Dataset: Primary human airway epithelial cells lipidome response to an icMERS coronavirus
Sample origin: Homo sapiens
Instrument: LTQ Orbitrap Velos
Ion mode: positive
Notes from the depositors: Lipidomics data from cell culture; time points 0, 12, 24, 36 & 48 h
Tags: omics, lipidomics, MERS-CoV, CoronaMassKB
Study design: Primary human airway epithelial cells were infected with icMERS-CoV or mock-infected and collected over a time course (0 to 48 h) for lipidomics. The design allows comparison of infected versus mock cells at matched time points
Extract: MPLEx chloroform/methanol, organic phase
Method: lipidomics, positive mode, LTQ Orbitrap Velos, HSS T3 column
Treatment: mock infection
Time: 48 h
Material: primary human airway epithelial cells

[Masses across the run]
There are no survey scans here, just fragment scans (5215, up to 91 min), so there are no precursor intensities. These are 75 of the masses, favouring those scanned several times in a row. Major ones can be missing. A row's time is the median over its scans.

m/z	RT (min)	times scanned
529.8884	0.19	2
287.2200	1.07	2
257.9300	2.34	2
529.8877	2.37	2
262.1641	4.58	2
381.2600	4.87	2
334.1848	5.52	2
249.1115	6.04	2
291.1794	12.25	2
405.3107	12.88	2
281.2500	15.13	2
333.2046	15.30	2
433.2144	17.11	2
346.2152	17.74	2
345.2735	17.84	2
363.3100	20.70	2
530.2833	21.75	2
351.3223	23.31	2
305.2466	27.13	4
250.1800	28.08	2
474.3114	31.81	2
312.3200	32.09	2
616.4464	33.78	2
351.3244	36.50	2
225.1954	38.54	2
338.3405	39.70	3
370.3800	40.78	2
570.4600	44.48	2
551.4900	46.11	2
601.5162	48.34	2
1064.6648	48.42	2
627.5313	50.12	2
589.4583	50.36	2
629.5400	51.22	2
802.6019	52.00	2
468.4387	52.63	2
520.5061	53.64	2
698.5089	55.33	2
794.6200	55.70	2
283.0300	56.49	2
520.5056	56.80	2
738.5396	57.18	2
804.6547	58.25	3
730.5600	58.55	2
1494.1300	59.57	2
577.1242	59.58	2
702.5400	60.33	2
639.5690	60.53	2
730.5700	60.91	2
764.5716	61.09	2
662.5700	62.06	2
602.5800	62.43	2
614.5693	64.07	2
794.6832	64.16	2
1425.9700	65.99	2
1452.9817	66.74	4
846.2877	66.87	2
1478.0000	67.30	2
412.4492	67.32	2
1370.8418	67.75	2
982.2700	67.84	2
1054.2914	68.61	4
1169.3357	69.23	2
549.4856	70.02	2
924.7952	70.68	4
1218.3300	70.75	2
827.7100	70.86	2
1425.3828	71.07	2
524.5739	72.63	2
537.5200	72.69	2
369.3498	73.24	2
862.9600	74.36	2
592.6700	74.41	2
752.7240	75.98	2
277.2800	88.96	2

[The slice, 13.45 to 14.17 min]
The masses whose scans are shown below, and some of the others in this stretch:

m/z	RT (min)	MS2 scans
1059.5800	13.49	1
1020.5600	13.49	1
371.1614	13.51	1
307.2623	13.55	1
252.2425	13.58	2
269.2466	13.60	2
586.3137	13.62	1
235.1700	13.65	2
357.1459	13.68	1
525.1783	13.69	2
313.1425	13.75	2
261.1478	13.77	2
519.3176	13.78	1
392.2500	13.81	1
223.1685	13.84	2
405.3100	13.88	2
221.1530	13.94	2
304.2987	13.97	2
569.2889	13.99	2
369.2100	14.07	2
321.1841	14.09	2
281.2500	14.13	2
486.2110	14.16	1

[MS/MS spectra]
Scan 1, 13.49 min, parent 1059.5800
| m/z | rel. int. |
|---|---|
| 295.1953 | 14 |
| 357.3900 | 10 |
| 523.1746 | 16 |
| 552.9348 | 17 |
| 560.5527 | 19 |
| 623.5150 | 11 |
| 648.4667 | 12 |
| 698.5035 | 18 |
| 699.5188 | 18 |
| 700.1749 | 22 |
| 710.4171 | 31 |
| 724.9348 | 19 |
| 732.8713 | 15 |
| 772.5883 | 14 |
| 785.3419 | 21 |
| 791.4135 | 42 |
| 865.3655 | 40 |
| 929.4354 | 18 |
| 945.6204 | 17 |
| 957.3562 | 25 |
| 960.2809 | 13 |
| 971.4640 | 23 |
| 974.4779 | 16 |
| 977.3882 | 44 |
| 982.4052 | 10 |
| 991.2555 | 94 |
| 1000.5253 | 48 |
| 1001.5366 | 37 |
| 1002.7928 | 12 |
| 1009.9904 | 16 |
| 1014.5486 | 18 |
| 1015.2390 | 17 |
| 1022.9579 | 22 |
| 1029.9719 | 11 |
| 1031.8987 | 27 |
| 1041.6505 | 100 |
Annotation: Best ion formula, uncertain: C52H87N2O20+. Another ion of the same compound would help confirm this. Much of the strong signal is not assigned to this ion.

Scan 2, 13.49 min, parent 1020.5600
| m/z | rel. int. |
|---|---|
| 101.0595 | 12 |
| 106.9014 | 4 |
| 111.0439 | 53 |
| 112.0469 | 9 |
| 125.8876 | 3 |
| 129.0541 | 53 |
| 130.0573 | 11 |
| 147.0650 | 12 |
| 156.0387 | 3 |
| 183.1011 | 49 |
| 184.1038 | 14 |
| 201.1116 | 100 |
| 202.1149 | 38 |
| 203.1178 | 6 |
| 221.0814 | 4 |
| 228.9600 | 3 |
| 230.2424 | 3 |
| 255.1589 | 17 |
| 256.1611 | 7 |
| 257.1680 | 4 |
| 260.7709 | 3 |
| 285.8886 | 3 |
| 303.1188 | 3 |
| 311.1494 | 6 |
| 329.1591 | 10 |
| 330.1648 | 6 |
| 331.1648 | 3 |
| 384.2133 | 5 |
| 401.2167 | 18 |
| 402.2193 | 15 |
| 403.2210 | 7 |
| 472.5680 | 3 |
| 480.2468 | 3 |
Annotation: Best ion formula, uncertain: C50H84NO20+. The selected precursor is its M+2 isotope peak. Estimated probability 0.75.

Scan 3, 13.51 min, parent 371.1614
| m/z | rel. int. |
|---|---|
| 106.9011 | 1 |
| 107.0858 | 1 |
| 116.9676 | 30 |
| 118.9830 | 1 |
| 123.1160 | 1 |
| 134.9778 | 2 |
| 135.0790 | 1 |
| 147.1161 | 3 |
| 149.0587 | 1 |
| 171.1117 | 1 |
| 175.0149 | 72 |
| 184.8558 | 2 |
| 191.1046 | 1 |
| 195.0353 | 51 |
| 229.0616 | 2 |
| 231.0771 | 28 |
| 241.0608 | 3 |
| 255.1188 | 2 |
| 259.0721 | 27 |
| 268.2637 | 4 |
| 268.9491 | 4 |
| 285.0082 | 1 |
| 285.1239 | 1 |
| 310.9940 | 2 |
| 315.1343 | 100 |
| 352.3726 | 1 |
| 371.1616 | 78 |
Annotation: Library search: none. Candidate ion formulas, none certain: C18H28O6P+ 0.08.

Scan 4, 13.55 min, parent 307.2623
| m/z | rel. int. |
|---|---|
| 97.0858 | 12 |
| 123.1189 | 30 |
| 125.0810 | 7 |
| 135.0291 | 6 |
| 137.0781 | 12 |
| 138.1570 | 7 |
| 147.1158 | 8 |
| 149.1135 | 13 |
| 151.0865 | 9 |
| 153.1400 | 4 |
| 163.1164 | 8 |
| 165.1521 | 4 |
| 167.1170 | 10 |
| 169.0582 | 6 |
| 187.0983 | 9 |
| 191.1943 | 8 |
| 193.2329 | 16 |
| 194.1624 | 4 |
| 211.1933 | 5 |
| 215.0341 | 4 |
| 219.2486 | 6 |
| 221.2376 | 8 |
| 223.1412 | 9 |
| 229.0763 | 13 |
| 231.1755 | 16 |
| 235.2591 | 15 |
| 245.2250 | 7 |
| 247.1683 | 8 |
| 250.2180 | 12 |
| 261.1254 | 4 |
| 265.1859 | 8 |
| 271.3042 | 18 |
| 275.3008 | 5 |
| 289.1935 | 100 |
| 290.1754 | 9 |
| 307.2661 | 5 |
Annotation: Best ion formula, uncertain: C20H35O2+. This scan alone may not settle the call. Much of the strong signal is not assigned to this ion.

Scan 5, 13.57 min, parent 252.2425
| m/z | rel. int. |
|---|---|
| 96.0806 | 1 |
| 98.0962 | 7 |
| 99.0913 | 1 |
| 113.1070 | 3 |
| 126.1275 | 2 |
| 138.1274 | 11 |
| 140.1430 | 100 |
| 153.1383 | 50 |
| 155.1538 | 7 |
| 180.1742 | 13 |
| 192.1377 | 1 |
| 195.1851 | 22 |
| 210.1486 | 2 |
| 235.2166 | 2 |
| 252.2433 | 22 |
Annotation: Ion C15H30N3+, likely [M+H]+ of C15H29N3; structure open. Estimated probability 0.98.
Peaks:
  98.0962 C6H12N+
  138.1274 C9H16N+
  140.1430 C9H18N+
  153.1383 C9H17N2+ (C6H13N lost)
  155.1538 C9H19N2+ (C6H11N lost)
  180.1742 C12H22N+ (C3H8N2 lost)
  195.1851 C12H23N2+ (C3H7N lost)
  252.2433 precursor

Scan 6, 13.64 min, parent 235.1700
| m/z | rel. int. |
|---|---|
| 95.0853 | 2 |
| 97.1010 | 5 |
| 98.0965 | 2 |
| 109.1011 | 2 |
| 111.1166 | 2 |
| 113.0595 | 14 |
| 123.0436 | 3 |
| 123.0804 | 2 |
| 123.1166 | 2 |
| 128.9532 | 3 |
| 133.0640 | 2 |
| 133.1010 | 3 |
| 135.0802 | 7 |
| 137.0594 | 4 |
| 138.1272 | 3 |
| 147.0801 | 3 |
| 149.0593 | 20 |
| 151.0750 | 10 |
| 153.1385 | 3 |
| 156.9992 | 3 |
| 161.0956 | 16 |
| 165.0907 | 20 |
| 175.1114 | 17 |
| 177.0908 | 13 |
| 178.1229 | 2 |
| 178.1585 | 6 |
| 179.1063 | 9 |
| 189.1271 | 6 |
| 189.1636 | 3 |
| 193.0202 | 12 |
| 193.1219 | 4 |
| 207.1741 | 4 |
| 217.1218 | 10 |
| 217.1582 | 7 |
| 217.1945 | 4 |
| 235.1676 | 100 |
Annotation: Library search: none. No confident formula. Fragments with one fitting formula: 135.0802 C9H11O+, 133.1010 C10H13+, 123.1166 C9H15+, 123.0804 C8H11O+, 113.0595 C6H9O2+, 111.1166 C8H15+, 109.1011 C8H13+, 98.0965 C6H12N+, 97.1010 C7H13+, 95.0853 C7H11+.

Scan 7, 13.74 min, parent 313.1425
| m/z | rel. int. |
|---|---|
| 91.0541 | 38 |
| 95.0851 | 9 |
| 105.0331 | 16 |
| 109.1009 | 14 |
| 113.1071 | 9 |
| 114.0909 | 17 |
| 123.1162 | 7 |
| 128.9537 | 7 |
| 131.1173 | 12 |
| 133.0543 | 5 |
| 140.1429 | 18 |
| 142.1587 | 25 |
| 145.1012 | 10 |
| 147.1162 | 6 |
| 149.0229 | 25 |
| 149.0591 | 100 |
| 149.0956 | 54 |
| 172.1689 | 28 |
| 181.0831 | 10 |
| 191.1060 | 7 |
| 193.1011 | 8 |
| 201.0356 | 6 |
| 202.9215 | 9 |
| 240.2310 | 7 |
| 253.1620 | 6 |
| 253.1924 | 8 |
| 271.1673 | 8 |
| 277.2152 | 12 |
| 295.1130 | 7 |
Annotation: Composition C19H21O4+; not identified further. Estimated probability 0.91.
Peaks:
  91.0541 C7H7+
  95.0851 C7H11+
  105.0331 C7H5O+
  109.1009 C8H13+
  123.1162 C9H15+
  145.1012 C11H13+
  147.1162 C11H15+
  149.0229 C8H5O3+
  149.0591 C9H9O2+
  149.0956 C10H13O+
  191.1060 C12H15O2+
  193.1011 C15H13+

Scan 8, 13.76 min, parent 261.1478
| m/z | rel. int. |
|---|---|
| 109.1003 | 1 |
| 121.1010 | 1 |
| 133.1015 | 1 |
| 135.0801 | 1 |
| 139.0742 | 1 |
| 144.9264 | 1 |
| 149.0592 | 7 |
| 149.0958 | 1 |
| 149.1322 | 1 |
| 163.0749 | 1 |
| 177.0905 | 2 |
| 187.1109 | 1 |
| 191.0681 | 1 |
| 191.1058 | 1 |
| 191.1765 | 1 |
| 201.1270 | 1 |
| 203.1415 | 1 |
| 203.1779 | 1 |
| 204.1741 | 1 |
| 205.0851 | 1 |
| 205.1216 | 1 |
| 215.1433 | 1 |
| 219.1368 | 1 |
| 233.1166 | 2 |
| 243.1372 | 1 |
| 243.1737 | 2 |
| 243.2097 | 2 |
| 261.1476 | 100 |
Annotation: Composition C16H21O3+; not identified further. Estimated probability 0.99.
Peaks:
  109.1003 C8H13+
  121.1010 C9H13+
  133.1015 C10H13+
  135.0801 C9H11O+
  139.0742 C8H11O2+
  149.0592 C9H9O2+
  149.0958 C10H13O+
  149.1322 C11H17+
  163.0749 C10H11O2+ (C6H10O lost)
  177.0905 C11H13O2+ (C5H8O lost)
  187.1109 C13H15O+ (C3H6O2 lost)
  191.1058 C12H15O2+ (C4H6O lost)
  201.1270 C14H17O+ (C2H4O2 lost)
  205.0851 C12H13O3+ (C4H8 lost)
  205.1216 C13H17O2+ (C3H4O lost)
  215.1433 C15H19O+ (CH2O2 lost)
  219.1368 C14H19O2+ (C2H2O lost)
  233.1166 C14H17O3+ (C2H4 lost)
  243.1372 C16H19O2+ (H2O lost)
  261.1476 precursor

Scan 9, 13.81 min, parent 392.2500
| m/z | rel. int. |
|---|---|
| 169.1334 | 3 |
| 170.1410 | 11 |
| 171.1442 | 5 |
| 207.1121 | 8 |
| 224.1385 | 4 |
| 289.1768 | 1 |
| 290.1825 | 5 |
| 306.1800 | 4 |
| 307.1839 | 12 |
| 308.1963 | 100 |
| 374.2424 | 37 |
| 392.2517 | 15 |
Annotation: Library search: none. Candidate ion formulas, none certain: C19H35N3NaO4+ 0.31.

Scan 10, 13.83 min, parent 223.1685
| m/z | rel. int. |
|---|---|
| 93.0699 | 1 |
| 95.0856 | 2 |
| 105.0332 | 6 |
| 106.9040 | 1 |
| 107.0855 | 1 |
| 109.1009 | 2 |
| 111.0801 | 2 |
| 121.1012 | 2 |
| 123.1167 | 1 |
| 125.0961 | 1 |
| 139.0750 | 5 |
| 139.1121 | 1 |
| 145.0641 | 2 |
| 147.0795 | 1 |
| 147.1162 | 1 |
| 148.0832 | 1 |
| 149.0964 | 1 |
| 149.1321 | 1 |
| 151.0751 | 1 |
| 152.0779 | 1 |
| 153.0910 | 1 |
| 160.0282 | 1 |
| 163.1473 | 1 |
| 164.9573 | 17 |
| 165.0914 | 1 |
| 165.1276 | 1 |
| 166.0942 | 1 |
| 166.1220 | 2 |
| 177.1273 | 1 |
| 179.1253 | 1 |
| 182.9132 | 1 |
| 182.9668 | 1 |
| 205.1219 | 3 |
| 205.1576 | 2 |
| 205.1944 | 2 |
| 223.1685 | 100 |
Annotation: Best ion formula, uncertain: C14H23O2+.

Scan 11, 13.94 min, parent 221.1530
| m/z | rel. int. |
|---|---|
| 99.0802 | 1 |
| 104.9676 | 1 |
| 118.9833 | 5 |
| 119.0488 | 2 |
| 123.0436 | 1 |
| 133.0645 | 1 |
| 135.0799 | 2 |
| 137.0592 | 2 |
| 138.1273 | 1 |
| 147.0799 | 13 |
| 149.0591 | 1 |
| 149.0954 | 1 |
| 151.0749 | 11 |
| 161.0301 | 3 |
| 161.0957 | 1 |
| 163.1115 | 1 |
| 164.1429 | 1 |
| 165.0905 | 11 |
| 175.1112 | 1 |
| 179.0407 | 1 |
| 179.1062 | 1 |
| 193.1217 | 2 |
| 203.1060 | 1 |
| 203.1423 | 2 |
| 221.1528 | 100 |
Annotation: Ion C14H21O2+, likely [M+H]+ of C14H20O2; structure open. Estimated probability 0.94. Likely class: Organooxygen compounds.
Peaks:
  99.0802 C6H11O+
  119.0488 C8H7O+
  123.0436 C7H7O2+ (C7H14 lost)
  133.0645 C9H9O+ (C5H12O lost)
  135.0799 C9H11O+ (C5H10O lost)
  137.0592 C8H9O2+ (C6H12 lost)
  147.0799 C10H11O+ (C4H10O lost)
  149.0591 C9H9O2+ (C5H12 lost)
  149.0954 C10H13O+ (C4H8O lost)
  151.0749 C9H11O2+ (C5H10 lost)
  161.0957 C11H13O+ (C3H8O lost)
  163.1115 C11H15O+ (C3H6O lost)
  165.0905 C10H13O2+ (C4H8 lost)
  175.1112 C12H15O+ (C2H6O lost)
  179.1062 C11H15O2+ (C3H6 lost)
  193.1217 C12H17O2+ (C2H4 lost)
  203.1423 C14H19O+ (H2O lost)
  221.1528 precursor

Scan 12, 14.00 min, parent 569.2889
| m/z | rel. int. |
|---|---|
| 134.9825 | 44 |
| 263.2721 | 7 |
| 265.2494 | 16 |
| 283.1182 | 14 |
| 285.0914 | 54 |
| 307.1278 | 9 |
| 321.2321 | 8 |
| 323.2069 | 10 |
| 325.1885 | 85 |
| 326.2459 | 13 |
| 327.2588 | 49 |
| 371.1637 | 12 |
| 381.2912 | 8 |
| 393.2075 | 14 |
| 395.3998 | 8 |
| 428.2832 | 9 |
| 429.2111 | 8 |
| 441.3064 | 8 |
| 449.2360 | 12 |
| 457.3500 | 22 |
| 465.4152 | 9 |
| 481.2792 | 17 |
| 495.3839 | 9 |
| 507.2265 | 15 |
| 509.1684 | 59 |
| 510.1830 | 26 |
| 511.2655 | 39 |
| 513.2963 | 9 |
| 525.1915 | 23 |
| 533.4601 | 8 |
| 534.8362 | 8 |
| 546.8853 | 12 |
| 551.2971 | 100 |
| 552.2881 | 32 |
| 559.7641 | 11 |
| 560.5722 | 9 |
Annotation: Best ion formula, uncertain: C36H41O6+. This scan alone may not settle the call. Much of the strong signal is not assigned to this ion.

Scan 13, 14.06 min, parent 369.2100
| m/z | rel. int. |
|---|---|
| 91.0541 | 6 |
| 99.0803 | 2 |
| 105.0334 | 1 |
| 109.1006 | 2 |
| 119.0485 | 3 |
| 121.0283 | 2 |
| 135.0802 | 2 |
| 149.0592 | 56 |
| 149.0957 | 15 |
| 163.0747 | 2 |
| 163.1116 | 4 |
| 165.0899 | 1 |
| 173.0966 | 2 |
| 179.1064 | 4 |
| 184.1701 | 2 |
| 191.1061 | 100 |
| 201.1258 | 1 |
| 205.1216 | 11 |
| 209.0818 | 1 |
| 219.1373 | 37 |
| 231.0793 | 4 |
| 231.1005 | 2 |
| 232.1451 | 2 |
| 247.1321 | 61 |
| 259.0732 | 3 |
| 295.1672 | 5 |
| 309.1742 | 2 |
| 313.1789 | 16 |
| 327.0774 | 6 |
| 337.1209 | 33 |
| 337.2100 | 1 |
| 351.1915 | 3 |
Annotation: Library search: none. No confident formula. Fragments with one fitting formula: 149.0957 C10H13O+, 91.0541 C7H7+.

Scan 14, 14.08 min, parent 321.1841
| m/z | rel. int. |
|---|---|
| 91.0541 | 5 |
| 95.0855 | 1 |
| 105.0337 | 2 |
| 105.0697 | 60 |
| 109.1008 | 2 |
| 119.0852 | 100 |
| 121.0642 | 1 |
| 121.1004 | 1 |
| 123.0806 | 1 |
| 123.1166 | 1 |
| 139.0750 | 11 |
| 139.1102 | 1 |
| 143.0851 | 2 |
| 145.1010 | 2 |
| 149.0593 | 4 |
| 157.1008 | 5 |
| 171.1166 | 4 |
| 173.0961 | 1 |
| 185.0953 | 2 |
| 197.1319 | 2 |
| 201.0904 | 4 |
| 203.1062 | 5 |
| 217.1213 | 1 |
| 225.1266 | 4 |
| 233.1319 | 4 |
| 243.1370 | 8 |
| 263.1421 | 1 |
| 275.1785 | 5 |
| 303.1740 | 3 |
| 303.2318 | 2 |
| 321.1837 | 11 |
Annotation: Composition C22H25O2+; not identified further. Estimated probability 1.00.
Peaks:
  91.0541 C7H7+
  105.0697 C8H9+
  119.0852 C9H11+
  139.0750 C8H11O2+
  157.1008 C12H13+
  203.1062 C13H15O2+
  233.1319 C18H17+ (C4H8O2 lost)
  243.1370 C16H19O2+ (C6H6 lost)
  275.1785 C21H23+ (CH2O2 lost)
  321.1837 precursor

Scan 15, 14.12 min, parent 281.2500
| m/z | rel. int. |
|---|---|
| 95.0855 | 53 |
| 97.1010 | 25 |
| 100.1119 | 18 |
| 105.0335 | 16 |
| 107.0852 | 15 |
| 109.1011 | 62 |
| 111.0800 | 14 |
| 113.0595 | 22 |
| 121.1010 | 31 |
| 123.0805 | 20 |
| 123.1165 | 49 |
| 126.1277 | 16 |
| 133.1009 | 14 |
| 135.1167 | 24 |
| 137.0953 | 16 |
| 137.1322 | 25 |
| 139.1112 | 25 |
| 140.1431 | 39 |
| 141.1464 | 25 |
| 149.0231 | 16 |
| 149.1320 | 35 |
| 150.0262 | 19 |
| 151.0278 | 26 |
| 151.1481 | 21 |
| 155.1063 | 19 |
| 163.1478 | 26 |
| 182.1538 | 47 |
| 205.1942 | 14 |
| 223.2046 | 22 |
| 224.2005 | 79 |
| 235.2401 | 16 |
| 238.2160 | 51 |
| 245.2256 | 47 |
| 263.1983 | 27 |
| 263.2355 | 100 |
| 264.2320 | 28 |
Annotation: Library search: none. No confident formula.

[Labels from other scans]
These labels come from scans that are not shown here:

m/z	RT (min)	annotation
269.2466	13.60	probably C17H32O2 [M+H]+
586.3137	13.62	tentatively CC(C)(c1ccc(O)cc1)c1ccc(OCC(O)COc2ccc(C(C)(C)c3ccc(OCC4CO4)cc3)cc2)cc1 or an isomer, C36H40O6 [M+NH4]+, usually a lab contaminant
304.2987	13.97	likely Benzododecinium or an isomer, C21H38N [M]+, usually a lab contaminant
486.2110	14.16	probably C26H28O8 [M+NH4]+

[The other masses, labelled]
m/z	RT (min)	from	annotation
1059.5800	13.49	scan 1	tentatively C52H87N2O20+ (the spectrum may be mixed)
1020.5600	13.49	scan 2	perhaps an isotope peak of C50H84NO20+
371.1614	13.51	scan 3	no label
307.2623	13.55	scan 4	tentatively C20H35O2+ (the spectrum may be mixed)
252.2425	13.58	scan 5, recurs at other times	probably C15H29N3 [M+H]+ (perhaps background, or a peak's tail)
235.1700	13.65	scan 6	no label
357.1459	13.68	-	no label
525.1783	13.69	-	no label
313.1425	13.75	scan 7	C19H21O4+
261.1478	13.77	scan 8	C16H21O3+
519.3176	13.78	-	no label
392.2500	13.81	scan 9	no label
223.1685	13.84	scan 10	tentatively C14H23O2+
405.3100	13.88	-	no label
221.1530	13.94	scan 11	probably C14H20O2 [M+H]+
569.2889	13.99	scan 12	tentatively C36H41O6+ (the spectrum may be mixed)
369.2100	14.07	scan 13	no label
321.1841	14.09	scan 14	C22H25O2+
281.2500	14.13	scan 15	no label